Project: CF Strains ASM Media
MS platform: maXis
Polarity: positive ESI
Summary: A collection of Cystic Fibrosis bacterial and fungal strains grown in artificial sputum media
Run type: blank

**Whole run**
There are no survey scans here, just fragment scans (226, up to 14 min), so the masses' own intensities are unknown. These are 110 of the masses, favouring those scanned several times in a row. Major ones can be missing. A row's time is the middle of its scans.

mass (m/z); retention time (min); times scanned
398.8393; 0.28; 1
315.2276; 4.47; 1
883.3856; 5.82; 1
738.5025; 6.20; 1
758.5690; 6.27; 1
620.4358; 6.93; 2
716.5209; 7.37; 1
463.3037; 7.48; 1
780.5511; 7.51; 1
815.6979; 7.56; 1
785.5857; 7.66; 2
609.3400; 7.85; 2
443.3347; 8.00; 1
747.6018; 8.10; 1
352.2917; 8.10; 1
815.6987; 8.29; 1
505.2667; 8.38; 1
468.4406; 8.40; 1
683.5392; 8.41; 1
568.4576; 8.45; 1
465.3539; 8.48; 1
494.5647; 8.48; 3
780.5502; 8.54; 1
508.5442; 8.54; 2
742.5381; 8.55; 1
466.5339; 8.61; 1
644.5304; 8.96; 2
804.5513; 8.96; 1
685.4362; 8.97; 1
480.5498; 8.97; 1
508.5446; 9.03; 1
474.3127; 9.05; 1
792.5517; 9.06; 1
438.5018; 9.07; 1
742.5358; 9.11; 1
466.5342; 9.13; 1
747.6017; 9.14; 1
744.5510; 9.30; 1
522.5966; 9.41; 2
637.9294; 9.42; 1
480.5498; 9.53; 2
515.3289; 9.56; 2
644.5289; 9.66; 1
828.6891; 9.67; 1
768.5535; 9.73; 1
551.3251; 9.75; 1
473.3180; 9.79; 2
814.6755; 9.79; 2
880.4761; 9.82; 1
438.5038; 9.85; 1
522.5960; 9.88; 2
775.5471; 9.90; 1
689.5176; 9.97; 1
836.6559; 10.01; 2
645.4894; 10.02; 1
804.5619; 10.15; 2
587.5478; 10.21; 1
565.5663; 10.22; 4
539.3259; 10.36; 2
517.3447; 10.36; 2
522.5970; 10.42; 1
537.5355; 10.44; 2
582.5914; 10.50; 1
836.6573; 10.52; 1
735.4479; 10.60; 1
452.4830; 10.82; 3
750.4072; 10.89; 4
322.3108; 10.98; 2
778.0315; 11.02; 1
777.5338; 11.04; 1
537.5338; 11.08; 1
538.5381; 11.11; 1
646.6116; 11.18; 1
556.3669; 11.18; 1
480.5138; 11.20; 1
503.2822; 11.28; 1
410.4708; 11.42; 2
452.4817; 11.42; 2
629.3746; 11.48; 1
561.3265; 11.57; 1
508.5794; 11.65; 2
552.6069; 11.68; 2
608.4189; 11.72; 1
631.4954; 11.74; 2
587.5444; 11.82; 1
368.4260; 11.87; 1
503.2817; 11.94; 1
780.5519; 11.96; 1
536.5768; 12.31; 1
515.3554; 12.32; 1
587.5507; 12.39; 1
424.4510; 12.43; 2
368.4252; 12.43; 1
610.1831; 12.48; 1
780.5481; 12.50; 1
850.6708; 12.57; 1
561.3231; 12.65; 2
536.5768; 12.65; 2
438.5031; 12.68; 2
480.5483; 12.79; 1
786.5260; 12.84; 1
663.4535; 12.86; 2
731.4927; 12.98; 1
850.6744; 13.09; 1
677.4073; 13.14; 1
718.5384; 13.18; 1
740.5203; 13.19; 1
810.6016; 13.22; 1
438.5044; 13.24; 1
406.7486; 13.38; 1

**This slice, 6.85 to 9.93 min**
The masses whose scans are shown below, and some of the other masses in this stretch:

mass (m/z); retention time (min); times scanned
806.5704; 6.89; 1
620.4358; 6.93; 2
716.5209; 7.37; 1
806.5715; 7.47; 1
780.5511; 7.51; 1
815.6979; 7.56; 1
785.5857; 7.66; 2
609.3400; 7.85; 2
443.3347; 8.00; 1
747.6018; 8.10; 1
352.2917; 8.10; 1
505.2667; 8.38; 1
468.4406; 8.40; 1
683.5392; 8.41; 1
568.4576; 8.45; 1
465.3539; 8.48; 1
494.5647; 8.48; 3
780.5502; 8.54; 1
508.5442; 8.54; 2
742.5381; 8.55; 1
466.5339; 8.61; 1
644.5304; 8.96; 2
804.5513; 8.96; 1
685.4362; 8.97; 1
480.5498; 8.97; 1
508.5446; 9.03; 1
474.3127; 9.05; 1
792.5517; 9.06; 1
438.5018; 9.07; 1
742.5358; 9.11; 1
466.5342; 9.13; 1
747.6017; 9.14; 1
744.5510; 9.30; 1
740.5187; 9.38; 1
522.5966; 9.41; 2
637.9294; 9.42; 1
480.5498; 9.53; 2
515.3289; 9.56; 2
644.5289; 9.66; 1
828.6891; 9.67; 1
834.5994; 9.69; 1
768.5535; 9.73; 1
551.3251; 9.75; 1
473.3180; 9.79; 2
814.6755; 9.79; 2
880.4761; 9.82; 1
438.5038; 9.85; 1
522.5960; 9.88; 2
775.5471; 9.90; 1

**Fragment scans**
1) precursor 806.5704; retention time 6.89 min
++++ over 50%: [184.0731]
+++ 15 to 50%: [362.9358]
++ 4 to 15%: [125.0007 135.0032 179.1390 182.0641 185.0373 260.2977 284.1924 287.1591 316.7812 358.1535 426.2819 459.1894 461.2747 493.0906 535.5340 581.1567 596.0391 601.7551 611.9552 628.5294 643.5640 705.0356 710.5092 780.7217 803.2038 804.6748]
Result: phosphatidylcholine; PC 38:6; C46H80NO8P; [M+H]+. Only the total of carbons and double bonds is known.
Assigned peaks: 125.0007: C2H6O4P+; 184.0731: C5H15NO4P+; 628.5294: C40H70NO4+; 643.5640: C42H75O4+; 710.5092: C40H73NO7P+

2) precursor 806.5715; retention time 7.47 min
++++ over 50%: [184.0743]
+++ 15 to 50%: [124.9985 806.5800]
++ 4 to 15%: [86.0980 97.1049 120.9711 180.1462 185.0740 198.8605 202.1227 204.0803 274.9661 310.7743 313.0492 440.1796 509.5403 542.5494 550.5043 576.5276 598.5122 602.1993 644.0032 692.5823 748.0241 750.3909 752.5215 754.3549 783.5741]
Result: Lipid: PC 38:6 (C46H80NO8P, [M+H]+). Only the total of carbons and double bonds is known.
Assigned peaks: 124.9985: C2H6O4P+; 202.1227: C13H16NO+; 204.0803: C15H10N+; 542.5494: C34H72NO3+; 752.5215: C42H75NO8P+

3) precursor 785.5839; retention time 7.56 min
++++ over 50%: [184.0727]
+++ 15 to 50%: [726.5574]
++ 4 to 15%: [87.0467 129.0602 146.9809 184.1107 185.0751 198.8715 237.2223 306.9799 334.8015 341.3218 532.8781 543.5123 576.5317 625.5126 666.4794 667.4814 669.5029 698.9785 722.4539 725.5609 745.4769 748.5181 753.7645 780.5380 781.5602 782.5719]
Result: C43H82N2O8P+; most likely C43H78NO8P as [M+NH4]+. No structure assigned. Confidence 0.74.
Assigned peaks: 184.0727: C5H15NO4P+; 237.2223: C16H29O+; 341.3218: C25H41+; 725.5609: C41H78N2O6P+

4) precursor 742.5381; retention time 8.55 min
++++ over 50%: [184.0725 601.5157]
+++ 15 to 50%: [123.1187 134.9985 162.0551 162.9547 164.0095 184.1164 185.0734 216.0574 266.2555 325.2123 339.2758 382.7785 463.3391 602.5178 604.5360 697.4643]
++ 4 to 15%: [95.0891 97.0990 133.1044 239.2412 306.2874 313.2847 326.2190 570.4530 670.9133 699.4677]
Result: Ion formula C41H77NO8P+; adduct and structure open. Confidence 0.90. Likely class: Glycerophospholipids.
Assigned peaks: 162.0551: C9H8NO2+; 164.0095: C4H7NO4P+; 184.0725: C5H15NO4P+; 325.2123: C15H34O5P+; 463.3391: C28H47O5+; 570.4530: C29H65NO7P+; 601.5157: C39H69O4+

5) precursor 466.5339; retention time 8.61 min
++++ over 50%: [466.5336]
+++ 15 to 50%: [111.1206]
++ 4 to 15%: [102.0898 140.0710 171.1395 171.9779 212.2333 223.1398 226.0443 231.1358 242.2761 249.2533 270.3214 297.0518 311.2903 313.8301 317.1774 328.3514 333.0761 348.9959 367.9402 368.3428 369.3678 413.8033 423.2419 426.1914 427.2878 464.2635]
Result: Ion formula probably C32H68N+. This scan alone may not settle the call. Much of the strong signal is not assigned to this ion.

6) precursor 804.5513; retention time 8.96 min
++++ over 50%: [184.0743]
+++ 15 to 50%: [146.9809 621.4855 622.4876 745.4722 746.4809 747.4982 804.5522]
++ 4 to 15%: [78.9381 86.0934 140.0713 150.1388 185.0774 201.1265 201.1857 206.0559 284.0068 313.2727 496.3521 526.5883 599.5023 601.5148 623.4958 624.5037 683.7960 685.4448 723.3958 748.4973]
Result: Probably PC 38:7, C46H78NO8P, as [M+H]+. Confidence 0.87.
Assigned peaks: 140.0713: C7H10NO2+; 201.1265: C14H17O+; 201.1857: C12H25O2+; 313.2727: C19H37O3+; 599.5023: C39H67O4+; 746.4809: C42H69NO8P+; 747.4982: C43H72O8P+; 748.4973: C42H71NO8P+; 804.5522: C46H79NO8P+ precursor

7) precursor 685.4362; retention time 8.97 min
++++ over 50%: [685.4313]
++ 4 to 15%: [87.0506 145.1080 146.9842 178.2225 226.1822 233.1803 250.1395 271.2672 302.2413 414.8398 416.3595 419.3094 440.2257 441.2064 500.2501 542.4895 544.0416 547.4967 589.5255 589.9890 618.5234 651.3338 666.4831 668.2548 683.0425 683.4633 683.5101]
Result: Ion formula C42H63NaO4P+; adduct and structure open. This ion alone may not settle the call.

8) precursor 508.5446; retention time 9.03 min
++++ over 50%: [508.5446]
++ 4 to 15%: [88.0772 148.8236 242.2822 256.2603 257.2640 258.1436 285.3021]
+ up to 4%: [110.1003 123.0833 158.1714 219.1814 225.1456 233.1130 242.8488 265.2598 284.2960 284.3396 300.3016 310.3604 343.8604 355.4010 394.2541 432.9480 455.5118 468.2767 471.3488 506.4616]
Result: Ion formula probably C34H70NO+. This scan alone may not settle the call.

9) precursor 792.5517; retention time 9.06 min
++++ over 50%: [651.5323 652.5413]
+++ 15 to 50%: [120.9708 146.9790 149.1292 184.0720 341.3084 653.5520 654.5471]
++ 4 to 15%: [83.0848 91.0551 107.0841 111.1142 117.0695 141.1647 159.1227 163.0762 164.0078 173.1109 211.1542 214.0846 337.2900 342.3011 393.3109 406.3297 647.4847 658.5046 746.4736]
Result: Ion formula probably C45H79NO8P+. Confidence 0.87. Likely class: Glycerophospholipids.
Assigned peaks: 83.0848: C6H11+; 91.0551: C7H7+; 117.0695: C9H9+; 141.1647: C10H21+; 163.0762: C10H11O2+; 184.0720: C5H15NO4P+; 337.2900: C25H37+; 342.3011: C20H40NO3+; 393.3109: C21H46O4P+; 406.3297: C25H44NO3+; 652.5413: C39H75NO4P+; 653.5520: C43H73O4+

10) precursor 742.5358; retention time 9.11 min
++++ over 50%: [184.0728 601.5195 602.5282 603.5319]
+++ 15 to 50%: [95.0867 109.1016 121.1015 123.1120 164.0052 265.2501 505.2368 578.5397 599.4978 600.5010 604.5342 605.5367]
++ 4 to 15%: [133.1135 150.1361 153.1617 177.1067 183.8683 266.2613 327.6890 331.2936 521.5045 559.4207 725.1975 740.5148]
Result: Ion formula C41H77NO8P+; adduct and structure open. Confidence 0.95. Likely class: Glycerophospholipids.
Assigned peaks: 95.0867: C7H11+; 109.1016: C8H13+; 121.1015: C9H13+; 184.0728: C5H15NO4P+; 521.5045: C38H65+; 600.5010: C38H66NO4+; 601.5195: C39H69O4+; 602.5282: C35H73NO4P+

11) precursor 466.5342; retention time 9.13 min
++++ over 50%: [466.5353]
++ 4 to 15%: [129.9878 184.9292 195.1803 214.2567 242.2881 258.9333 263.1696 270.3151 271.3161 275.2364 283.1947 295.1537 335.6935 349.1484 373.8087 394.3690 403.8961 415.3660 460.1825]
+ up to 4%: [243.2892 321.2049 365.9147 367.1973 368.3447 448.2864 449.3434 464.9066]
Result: Ion formula probably C32H68N+.

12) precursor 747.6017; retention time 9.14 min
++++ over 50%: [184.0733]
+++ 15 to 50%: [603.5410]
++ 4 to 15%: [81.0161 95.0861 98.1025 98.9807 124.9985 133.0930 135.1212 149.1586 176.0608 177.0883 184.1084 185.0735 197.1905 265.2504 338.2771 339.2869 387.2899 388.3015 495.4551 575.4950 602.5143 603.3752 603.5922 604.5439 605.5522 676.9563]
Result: Ion formula probably C41H84N2O7P+.
Assigned peaks: 95.0861: C7H11+; 177.0883: C6H13N2O4+; 184.0733: C5H15NO4P+; 184.1084: C6H19NO3P+; 197.1905: C13H25O+; 265.2504: C18H33O+; 339.2869: C21H39O3+; 388.3015: C28H38N+; 495.4551: C30H59N2O3+; 602.5143: C38H68NO4+; 604.5439: C35H75NO4P+

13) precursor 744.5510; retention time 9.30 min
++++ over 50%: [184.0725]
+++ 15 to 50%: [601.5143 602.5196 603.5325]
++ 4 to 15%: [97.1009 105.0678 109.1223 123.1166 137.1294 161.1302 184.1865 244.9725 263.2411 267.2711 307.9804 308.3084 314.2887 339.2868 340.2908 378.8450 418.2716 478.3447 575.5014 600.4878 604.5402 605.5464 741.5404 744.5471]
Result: Ion formula probably C41H79NO8P+. Confidence 0.74. Likely class: Glycerophospholipids.
Assigned peaks: 97.1009: C7H13+; 123.1166: C9H15+; 184.0725: C5H15NO4P+; 339.2868: C21H39O3+; 418.2716: C21H41NO5P+; 575.5014: C37H67O4+; 603.5325: C39H71O4+; 604.5402: C35H75NO4P+

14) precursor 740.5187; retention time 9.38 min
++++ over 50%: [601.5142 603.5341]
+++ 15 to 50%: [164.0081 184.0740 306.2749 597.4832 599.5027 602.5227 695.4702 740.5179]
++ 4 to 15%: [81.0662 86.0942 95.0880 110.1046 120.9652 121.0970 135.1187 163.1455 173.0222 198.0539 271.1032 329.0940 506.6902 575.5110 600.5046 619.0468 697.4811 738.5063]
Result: Ion formula probably C41H75NO8P+. This scan alone may not settle the call. Confidence 0.78.
Assigned peaks: 184.0740: C5H15NO4P+; 599.5027: C39H67O4+; 603.5341: C39H71O4+; 695.4702: C39H68O8P+; 697.4811: C39H70O8P+; 740.5179: C41H75NO8P+ precursor

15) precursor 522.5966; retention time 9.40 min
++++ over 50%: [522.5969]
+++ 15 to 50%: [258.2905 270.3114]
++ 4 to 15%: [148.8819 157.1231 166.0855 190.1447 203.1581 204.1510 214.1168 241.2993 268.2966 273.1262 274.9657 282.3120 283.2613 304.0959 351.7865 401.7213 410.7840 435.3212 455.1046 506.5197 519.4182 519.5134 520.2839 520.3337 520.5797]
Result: Ion formula probably C36H76N+.

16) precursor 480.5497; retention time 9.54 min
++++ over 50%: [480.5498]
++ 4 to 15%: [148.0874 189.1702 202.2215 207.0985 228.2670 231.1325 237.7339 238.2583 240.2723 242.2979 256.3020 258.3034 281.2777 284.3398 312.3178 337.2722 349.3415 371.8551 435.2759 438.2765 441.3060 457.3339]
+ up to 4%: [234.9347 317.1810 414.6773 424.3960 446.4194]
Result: Ion formula probably C33H70N+.

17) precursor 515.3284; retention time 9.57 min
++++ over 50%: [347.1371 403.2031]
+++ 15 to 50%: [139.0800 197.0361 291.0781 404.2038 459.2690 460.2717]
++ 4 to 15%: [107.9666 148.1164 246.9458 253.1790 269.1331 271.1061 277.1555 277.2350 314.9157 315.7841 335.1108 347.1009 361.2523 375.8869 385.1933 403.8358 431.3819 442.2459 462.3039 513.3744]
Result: Ion formula probably C31H48O4P+. This scan alone may not settle the call. Confidence 0.72.
Assigned peaks: 197.0361: C9H10O3P+; 269.1331: C21H17+; 277.1555: C13H26O4P+; 291.0781: C15H16O4P+; 385.1933: C23H30O3P+; 403.2031: C23H32O4P+; 459.2690: C27H40O4P+

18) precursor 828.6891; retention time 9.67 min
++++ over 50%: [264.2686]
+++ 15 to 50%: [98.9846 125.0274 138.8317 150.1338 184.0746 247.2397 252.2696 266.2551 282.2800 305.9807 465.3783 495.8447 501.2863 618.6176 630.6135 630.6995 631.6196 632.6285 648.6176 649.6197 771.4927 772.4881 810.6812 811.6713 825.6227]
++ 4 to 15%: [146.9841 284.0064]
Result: Neutral losses: H2O to 810.6812. Formula: undetermined. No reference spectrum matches.

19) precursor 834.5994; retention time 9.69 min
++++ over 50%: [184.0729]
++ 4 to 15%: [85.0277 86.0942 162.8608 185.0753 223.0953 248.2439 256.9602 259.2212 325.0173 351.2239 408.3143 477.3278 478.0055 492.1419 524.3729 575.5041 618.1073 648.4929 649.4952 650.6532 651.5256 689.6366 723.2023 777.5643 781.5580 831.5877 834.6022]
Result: Fragments are those of a phosphatidylcholine. Mass fits PC 40:6, C48H84NO8P, as [M+H]+.
Assigned peaks: 85.0277: C4H5O2+; 184.0729: C5H15NO4P+; 223.0953: C12H15O4+; 575.5041: C37H67O4+; 648.4929: C35H71NO7P+; 649.4952: C39H70O5P+; 781.5580: C48H78O6P+; 834.6022: C48H85NO8P+ precursor

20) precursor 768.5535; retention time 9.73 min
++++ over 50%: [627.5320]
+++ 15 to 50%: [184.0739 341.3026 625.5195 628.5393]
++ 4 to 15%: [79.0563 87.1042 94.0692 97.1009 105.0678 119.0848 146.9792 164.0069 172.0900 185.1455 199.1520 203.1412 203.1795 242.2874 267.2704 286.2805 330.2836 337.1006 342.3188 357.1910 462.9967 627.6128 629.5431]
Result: Ion formula C43H79NO8P+; adduct and structure open. Confidence 0.98. Likely class: Glycerophospholipids.
Assigned peaks: 97.1009: C7H13+; 119.0848: C9H11+; 184.0739: C5H15NO4P+; 203.1795: C15H23+; 267.2704: C18H35O+; 341.3026: C21H41O3+; 627.5320: C41H71O4+; 628.5393: C37H75NO4P+

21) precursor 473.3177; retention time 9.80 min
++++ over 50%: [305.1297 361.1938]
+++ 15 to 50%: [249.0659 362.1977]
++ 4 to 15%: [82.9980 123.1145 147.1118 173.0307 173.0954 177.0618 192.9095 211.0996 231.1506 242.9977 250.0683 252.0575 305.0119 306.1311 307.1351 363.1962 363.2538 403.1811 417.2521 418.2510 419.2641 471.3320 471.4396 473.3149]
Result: C29H46O3P+; most likely C29H45O3P as [M+H]+. No structure assigned. Confidence 0.89. Likely class: Benzene and substituted derivatives.
Assigned peaks: 249.0659: C13H14O3P+; 305.1297: C17H22O3P+; 361.1938: C21H30O3P+; 417.2521: C25H38O3P+; 473.3149: C29H46O3P+ precursor
Structure candidates for C29H45O3P [M+H]+, most likely first: CC(C)(C)c1ccc(OP(C)(=O)Oc2ccc(C(C)(C)C)cc2C(C)(C)C)c(C(C)(C)C)c1, p=0.25; bis(2,4-ditert-butylphenyl) methyl phosphite, COP(Oc1ccc(C(C)(C)C)cc1C(C)(C)C)Oc1ccc(C(C)(C)C)cc1C(C)(C)C, p=0.14; Cc1cc(C(C)(C)C)c(OP(O)Oc2ccc(C(C)(C)C)cc2C(C)(C)C)c(C(C)(C)C)c1, p=0.11; not listed, p=0.50

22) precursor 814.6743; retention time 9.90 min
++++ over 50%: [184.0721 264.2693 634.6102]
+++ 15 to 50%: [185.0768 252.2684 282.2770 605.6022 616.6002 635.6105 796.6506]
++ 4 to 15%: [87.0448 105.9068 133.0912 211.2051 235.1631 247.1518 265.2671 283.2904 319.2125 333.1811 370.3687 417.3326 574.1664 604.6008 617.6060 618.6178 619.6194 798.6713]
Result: Neutral losses: C6H12O6 to 634.6102. Low-mass fragments fit 87.0448 C4H7O2+. Formula: undetermined. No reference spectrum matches.

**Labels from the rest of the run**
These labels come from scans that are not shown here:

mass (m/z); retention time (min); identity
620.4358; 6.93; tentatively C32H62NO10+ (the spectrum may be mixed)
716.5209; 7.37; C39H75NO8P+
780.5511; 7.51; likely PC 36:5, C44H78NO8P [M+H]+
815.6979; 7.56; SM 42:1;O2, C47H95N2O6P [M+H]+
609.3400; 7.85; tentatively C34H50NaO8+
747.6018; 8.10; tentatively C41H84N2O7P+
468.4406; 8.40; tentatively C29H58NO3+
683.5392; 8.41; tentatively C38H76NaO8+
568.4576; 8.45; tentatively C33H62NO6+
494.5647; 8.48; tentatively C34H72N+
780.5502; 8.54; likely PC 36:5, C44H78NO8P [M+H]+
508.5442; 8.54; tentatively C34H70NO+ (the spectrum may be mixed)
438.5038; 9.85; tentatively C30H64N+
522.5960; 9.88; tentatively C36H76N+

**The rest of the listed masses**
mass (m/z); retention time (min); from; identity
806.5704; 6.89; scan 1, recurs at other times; PC 38:6, C46H80NO8P [M+H]+ (perhaps background, or a peak's tail)
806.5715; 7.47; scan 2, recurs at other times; PC 38:6, C46H80NO8P [M+H]+ (perhaps background, or a peak's tail)
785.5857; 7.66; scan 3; probably C43H78NO8P [M+NH4]+
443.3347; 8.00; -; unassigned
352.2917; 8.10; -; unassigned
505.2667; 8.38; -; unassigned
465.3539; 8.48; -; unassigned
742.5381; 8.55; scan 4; C41H77NO8P+
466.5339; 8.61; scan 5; tentatively C32H68N+ (the spectrum may be mixed)
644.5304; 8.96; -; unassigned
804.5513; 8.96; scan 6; likely PC 38:7, C46H78NO8P [M+H]+
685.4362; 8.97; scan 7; probably C42H63NaO4P+
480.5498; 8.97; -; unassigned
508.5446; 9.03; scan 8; tentatively C34H70NO+
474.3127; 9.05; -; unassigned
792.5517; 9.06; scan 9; tentatively C45H79NO8P+
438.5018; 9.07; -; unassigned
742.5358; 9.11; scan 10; C41H77NO8P+
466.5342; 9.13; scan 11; tentatively C32H68N+
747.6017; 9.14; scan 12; tentatively C41H84N2O7P+
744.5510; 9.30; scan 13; tentatively C41H79NO8P+
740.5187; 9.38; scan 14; tentatively C41H75NO8P+
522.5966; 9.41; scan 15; tentatively C36H76N+
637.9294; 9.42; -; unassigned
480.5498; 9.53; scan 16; tentatively C33H70N+
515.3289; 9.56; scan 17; tentatively C31H48O4P+
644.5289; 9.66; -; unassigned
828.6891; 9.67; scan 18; unassigned
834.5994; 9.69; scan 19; PC 40:6, C48H84NO8P [M+H]+
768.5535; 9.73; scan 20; C43H79NO8P+
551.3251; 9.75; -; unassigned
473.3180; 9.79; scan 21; probably C29H45O3P [M+H]+
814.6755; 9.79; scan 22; unassigned
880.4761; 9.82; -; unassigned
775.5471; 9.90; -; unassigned